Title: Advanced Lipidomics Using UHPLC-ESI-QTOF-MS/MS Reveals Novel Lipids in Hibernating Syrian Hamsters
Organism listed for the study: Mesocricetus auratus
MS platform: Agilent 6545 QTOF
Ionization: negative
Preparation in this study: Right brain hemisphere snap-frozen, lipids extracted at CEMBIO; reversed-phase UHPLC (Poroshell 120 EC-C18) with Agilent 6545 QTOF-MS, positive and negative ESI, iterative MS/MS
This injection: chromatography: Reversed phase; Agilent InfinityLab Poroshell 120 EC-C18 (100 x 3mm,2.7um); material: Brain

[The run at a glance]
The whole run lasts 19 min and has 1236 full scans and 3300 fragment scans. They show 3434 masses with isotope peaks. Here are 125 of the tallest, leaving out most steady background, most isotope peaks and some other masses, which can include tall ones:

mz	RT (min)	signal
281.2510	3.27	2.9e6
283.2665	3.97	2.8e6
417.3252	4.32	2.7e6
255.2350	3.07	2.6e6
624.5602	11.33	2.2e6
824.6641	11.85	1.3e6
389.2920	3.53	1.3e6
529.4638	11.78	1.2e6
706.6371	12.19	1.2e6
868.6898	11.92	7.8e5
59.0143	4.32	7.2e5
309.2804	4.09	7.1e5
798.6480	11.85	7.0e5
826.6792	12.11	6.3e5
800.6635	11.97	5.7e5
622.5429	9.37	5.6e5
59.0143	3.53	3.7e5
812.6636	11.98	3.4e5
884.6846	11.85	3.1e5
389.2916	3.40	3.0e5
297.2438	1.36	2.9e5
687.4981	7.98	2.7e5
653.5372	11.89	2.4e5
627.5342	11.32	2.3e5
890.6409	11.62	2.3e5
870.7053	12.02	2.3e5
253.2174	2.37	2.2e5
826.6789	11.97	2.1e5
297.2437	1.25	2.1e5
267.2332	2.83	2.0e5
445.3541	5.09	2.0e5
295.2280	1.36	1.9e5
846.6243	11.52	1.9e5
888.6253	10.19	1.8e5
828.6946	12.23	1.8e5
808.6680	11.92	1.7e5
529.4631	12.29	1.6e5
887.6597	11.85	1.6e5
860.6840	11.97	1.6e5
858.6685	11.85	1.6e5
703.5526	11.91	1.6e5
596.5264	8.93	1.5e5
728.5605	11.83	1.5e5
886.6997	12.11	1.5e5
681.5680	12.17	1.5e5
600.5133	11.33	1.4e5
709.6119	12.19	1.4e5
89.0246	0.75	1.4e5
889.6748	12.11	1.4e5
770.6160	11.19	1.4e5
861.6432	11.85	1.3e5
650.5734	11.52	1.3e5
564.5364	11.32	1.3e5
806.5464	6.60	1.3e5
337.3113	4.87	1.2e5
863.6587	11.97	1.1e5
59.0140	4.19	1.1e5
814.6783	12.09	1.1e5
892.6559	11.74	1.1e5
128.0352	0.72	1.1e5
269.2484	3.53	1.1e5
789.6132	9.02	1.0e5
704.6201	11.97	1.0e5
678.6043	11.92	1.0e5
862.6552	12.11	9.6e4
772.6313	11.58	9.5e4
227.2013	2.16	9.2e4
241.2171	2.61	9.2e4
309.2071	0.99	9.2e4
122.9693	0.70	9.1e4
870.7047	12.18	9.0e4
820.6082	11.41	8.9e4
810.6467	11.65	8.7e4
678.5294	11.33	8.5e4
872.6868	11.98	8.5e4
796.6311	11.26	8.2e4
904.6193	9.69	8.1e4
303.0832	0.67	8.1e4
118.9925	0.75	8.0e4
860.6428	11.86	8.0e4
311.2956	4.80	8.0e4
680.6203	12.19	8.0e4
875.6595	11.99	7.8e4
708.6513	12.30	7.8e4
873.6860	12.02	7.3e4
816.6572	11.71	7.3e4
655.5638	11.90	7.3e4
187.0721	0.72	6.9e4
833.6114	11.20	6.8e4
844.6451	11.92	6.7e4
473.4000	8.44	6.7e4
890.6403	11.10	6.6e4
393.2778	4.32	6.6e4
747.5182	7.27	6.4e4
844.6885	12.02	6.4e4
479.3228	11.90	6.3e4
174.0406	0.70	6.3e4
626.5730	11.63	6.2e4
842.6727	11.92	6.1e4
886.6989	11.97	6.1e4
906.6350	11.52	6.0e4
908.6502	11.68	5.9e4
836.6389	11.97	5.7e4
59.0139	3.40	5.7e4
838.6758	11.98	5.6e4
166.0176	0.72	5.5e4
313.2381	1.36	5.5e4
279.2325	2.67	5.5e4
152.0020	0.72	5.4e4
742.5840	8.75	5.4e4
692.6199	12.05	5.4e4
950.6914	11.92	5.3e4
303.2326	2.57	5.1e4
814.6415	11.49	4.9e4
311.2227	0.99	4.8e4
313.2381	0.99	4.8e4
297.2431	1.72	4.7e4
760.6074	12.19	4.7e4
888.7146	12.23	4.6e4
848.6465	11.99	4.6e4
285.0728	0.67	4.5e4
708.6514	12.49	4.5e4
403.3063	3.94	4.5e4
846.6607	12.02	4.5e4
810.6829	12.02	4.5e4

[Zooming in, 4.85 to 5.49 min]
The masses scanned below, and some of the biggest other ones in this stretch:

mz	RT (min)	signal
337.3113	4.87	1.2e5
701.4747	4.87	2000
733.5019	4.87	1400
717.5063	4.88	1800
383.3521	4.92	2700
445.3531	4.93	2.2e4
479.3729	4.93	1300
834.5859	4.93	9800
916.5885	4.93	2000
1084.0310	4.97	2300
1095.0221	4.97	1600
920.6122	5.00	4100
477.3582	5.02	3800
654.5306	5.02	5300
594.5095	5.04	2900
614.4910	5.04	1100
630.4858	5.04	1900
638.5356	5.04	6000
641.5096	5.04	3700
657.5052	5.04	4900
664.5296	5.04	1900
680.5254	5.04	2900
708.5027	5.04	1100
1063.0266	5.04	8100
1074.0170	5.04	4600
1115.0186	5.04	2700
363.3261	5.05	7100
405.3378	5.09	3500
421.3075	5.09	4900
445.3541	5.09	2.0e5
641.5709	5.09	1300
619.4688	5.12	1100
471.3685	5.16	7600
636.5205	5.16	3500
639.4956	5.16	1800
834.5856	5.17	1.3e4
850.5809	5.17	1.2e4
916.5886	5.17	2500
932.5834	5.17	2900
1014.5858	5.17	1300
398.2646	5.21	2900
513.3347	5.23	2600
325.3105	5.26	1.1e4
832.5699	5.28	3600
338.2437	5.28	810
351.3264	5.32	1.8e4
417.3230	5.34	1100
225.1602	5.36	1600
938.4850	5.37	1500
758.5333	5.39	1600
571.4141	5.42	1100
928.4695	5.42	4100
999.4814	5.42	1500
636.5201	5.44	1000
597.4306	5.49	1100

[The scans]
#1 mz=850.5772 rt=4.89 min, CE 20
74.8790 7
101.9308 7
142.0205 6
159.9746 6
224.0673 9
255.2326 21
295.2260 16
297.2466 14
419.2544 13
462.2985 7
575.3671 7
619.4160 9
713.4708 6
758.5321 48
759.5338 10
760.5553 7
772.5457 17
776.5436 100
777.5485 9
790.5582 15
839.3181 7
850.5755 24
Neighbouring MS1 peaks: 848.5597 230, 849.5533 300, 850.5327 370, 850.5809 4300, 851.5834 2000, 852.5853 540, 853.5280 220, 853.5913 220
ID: Losses from the precursor: C2H4O2 to 790.5582. Fragments: 776.5436 C41H79NO10P-, 758.5321 C41H77NO9P-. Tentatively the lipid PS 36:0 (C42H82NO10P, [M+CH3COO]-). Estimated probability 0.69.

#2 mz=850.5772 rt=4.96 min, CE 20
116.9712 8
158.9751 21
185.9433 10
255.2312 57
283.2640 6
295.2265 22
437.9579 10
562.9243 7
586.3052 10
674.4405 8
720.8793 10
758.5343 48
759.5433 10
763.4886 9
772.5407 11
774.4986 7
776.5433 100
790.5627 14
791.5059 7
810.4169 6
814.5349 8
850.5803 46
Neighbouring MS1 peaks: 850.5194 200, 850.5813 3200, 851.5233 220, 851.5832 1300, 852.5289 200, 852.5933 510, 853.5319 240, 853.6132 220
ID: Fragments: 776.5433 C41H79NO10P-, 255.2312 C16H31O2-. Tentatively the lipid PS 36:0 (C42H82NO10P, [M+CH3COO]-). Estimated probability 0.57.

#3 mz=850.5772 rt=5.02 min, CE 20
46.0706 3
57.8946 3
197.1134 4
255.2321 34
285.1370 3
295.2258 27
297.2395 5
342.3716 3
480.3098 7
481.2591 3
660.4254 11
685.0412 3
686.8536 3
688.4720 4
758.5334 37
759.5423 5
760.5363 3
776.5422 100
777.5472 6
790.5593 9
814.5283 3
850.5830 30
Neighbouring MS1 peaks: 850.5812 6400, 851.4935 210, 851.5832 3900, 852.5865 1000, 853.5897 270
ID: Assigned product ions: 776.5422 C41H79NO10P-, 758.5334 C41H77NO9P-, 255.2321 C16H31O2-. Tentatively the lipid PC 34:1;O2 (C42H82NO10P, [M+CH3COO]-). Estimated probability 0.55.

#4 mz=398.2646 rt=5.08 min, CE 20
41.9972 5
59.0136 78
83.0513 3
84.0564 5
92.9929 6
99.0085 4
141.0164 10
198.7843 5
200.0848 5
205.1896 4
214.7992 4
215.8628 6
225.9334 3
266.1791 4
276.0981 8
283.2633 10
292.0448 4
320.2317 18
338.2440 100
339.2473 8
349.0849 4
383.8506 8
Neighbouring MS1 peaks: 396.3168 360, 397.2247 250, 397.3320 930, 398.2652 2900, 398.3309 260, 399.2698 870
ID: Losses from the precursor: C2H4O2 to 338.2440. Ion formula probably C20H36N3O5-. Estimated probability 0.89.

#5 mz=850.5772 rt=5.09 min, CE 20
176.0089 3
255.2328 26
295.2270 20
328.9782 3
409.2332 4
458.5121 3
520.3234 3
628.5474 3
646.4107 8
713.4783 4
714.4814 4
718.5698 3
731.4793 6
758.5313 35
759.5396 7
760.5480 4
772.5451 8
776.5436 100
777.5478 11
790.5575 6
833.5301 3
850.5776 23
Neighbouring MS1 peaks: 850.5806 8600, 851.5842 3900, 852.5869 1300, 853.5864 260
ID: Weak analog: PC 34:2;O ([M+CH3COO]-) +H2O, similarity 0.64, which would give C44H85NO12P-.

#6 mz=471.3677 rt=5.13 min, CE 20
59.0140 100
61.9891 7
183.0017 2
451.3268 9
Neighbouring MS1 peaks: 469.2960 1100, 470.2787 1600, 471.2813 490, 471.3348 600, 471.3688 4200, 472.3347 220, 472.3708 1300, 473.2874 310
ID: Ion formula probably C27H51O6-. Estimated probability 0.64.

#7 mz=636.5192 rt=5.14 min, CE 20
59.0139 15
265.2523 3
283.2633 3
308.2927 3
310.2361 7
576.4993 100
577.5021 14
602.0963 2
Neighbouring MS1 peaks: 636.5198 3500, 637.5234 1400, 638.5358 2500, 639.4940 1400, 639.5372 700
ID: Losses from the precursor: C2H4O2 to 576.4993. Tentatively the lipid Cer 36:3;O3 (C36H67NO4, [M+CH3COO]-). Estimated probability 0.58.

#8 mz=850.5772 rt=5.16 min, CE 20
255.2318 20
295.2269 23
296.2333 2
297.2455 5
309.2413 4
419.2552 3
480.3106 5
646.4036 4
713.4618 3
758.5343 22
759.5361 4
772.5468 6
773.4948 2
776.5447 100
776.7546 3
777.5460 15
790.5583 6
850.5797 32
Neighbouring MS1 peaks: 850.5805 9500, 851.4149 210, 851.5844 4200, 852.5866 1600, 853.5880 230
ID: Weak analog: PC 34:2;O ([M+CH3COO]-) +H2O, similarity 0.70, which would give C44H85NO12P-.

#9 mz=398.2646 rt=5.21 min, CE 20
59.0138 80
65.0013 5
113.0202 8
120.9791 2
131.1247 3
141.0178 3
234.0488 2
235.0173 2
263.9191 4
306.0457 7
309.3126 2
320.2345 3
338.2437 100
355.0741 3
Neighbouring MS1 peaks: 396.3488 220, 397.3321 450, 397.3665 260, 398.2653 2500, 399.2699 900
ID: Losses from the precursor: C2H4O2 to 338.2437. Ion formula probably C20H36N3O5-. This scan alone may not settle the call. Estimated probability 0.88.

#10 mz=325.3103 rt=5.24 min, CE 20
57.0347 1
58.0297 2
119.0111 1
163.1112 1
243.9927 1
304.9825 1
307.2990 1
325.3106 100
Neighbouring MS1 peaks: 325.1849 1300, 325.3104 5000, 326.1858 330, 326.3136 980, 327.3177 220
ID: Losses from the precursor: H2O to 307.2990. Ion formula C21H41O2-; adduct and structure open.

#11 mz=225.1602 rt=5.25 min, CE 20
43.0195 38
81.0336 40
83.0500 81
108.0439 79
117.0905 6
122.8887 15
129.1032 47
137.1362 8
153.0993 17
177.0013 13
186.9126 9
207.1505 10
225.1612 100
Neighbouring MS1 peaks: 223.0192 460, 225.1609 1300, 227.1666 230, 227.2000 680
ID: Losses from the precursor: H2O to 207.1505. Ion C12H21N2O2-, likely [M-H]- of C12H22N2O2; structure open. Estimated probability 0.72.
Ranked candidates for C12H22N2O2 [M-H]-: 1,8-diazacyclotetradeca-7,14-diene-7,14-diol, OC1=NCCCCCC(O)=NCCCCC1: 0.17 | other: 0.83

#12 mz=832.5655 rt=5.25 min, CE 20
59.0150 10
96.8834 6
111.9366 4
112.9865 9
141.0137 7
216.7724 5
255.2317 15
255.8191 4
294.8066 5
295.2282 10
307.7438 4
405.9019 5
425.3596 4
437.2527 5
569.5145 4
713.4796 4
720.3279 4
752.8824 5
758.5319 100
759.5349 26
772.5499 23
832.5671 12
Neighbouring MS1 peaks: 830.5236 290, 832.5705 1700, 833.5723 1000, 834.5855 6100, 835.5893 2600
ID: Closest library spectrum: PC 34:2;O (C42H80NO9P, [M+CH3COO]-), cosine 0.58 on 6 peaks; too weak to name it.

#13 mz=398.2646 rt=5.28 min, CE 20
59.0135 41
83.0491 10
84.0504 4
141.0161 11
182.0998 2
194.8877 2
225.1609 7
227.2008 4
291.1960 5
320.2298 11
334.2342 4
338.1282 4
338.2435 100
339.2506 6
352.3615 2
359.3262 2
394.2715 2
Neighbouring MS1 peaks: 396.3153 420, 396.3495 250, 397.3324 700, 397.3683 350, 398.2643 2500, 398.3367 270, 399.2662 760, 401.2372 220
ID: Losses from the precursor: C2H4O2 to 338.2435. Peaks explained: 338.2435 C18H32N3O3-, 59.0135 C2H3O2-. Ion formula probably C20H36N3O5-. Estimated probability 0.89.

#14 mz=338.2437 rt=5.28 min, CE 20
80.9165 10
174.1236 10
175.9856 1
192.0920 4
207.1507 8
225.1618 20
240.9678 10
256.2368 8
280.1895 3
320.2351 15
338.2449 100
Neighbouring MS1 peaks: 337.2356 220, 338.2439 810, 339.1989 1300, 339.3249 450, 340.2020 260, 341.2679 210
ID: Ion formula probably C18H32N3O3-. Another ion of the same compound would help confirm this.

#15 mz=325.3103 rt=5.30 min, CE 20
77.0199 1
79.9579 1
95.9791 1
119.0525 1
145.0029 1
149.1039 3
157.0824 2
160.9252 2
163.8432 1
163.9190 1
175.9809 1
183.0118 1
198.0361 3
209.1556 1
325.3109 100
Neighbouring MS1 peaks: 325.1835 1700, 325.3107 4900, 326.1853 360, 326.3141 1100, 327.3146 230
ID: Ion formula probably C21H41O2-.

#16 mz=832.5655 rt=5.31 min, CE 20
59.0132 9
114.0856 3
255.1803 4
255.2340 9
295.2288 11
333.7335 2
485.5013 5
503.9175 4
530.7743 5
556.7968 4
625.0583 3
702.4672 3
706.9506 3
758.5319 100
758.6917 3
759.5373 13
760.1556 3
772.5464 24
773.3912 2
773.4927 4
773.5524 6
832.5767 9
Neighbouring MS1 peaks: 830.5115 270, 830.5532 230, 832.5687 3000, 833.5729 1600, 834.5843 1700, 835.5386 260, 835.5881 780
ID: Losses from the precursor: C2H4O2 to 772.5464. By mass alone: 59.0132 C2H3O2-. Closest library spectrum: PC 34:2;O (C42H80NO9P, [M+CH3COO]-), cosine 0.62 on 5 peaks; too weak to name it.

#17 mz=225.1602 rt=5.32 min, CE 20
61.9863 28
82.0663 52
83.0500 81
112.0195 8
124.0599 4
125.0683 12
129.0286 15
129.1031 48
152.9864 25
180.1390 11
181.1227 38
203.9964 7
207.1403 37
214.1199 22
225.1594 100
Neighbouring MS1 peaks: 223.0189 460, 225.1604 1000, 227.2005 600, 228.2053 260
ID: Fragments: 181.1227 C11H17O2-, 180.1390 C11H18NO-, 129.1031 C6H13N2O-, 83.0500 C5H7O-, 82.0663 C5H8N-. Ion formula C12H21N2O2-; adduct and structure open. Estimated probability 0.91.

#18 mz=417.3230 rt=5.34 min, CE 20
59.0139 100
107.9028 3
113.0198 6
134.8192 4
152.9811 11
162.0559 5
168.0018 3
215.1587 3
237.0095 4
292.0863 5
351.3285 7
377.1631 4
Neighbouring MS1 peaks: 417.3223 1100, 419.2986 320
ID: By mass alone: 59.0139 C2H3O2-. Formula candidates: C23H45O6-, score 0.15; C24H41N4O2-, score 0.11.

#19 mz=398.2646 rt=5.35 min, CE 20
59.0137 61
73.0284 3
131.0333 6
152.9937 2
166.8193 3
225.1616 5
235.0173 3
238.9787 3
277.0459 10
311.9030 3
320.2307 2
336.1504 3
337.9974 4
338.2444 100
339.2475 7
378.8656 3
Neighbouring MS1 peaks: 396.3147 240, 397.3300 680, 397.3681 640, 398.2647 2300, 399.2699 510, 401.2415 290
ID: Losses from the precursor: C2H4O2 to 338.2444. By mass alone: 59.0137 C2H3O2-. Formula candidates: C20H36N3O5-, score 0.54.

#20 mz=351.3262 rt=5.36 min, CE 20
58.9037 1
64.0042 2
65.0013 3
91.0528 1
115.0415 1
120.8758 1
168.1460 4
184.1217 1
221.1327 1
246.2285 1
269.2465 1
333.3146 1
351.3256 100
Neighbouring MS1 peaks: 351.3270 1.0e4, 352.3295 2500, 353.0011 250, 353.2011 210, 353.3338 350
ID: Losses from the precursor: H2O to 333.3146. Ion formula probably C23H43O2-.

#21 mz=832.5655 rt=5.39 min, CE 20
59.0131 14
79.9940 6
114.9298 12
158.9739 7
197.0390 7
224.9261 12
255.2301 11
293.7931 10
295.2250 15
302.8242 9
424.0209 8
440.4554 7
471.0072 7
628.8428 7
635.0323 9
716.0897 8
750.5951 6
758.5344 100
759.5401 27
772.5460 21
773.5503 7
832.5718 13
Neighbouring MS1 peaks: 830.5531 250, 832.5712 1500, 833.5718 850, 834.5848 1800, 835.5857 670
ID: Losses from the precursor: C2H4O2 to 772.5460. By mass alone: 59.0131 C2H3O2-. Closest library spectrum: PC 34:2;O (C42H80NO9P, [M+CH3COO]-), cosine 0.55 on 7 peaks; too weak to name it.

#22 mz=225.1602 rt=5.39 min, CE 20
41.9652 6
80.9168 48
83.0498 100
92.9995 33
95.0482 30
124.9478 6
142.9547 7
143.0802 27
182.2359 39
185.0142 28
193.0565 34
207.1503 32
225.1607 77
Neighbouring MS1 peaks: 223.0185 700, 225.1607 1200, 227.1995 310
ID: Losses from the precursor: H2O to 207.1503. Assigned product ions: 207.1503 C12H19N2O-, 83.0498 C5H7O-. Ion C12H21N2O2-, likely [M-H]- of C12H22N2O2; structure open.

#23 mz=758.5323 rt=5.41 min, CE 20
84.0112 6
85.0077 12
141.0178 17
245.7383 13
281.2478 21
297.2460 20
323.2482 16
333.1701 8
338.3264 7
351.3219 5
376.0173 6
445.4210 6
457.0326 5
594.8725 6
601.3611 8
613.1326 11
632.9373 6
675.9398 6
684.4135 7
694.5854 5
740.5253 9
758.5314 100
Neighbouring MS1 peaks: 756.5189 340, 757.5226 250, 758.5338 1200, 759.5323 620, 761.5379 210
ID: Tentatively the lipid PE 36:2;O (C41H78NO9P, [M-H]-).

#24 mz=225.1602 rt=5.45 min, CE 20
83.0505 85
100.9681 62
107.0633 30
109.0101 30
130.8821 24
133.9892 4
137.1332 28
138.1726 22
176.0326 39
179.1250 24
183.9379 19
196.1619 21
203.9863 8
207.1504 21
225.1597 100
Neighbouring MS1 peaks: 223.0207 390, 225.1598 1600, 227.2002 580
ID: Losses from the precursor: H2O to 207.1504. Assigned product ions: 207.1504 C12H19N2O-, 137.1332 C10H17-, 83.0505 C5H7O-. Ion formula probably C12H21N2O2-. Much of the strong signal is not assigned to this ion.

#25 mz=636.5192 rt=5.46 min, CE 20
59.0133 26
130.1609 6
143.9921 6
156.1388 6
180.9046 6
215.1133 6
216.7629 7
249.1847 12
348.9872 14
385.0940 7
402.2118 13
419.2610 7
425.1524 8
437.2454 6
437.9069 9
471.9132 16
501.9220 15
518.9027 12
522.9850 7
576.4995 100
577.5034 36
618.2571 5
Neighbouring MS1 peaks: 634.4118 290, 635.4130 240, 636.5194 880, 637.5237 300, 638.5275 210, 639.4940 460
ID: Losses from the precursor: C2H4O2 to 576.4995. Ion formula probably C38H70NO6-. Estimated probability 0.84.

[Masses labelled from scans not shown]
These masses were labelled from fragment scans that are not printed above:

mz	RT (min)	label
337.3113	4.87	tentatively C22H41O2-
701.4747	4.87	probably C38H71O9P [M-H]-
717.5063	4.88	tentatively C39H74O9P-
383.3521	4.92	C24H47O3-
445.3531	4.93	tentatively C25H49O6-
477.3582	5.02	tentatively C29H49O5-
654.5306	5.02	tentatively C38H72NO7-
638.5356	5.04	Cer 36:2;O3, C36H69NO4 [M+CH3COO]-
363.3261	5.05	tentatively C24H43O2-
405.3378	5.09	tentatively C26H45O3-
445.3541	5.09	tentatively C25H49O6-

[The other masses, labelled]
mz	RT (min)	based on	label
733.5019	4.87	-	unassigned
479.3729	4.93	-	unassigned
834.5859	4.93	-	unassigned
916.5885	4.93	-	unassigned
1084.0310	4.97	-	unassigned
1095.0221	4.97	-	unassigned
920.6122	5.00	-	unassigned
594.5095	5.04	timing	probably [M-H]- of the molecule that gives 654.5306 (tentatively C36H69NO5)
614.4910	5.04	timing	probably [M+Cl]- of the molecule that gives 638.5356 (Cer 36:2;O3)
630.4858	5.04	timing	probably [M+Cl]- of the molecule that gives 654.5306 (tentatively C36H69NO5)
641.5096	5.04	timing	probably [M+NO3]- of the molecule that gives 638.5356 (Cer 36:2;O3)
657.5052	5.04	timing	probably [M+NO3]- of the molecule that gives 654.5306 (tentatively C36H69NO5)
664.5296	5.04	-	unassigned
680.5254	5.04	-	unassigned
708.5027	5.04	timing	probably [M+CF3COO]- of the molecule that gives 654.5306 (tentatively C36H69NO5)
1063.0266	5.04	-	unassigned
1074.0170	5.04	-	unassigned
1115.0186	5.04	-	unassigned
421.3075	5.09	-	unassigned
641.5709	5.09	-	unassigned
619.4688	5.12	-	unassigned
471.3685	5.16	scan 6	tentatively C27H51O6-
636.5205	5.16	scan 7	tentatively Cer 36:3;O3, C36H67NO4 [M+CH3COO]-
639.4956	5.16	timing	probably [M+NO3]- of the molecule that gives 636.5205 (tentatively Cer 36:3;O3)
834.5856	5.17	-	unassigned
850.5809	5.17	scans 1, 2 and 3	tentatively PS 36:0, C42H82NO10P [M+CH3COO]-
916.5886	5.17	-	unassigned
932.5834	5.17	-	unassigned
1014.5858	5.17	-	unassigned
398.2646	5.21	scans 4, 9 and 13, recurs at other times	tentatively C20H36N3O5- (perhaps background, or a peak's tail)
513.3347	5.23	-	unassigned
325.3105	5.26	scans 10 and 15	probably C21H41O2-
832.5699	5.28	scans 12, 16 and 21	unassigned
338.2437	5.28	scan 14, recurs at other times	tentatively C18H32N3O3- (perhaps background, or a peak's tail)
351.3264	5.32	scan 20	tentatively C23H43O2-
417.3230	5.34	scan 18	unassigned
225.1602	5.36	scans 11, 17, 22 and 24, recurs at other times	probably C12H22N2O2 [M-H]- (perhaps background, or a peak's tail)
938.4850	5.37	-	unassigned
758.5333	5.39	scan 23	tentatively PE 36:2;O, C41H78NO9P [M-H]-
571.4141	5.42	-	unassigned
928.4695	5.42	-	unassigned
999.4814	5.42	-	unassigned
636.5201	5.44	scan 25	tentatively C38H70NO6-
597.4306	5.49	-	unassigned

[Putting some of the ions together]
- At 5.02 min, 5 masses probably come from one molecule, C36H69NO5: 654.5306 [M+CH3COO]-, 594.5095 [M-H]-, 630.4858 [M+Cl]-, 657.5052 [M+NO3]- and 708.5027 [M+CF3COO]-.
- At 5.04 min, 3 masses probably come from one molecule, Cer 36:2;O3 (C36H69NO4): 638.5356 [M+CH3COO]-, 614.4910 [M+Cl]- and 641.5096 [M+NO3]-.
- At 5.16 min, 2 masses probably come from one molecule, tentatively Cer 36:3;O3 (C36H67NO4): 636.5205 [M+CH3COO]- and 639.4956 [M+NO3]-.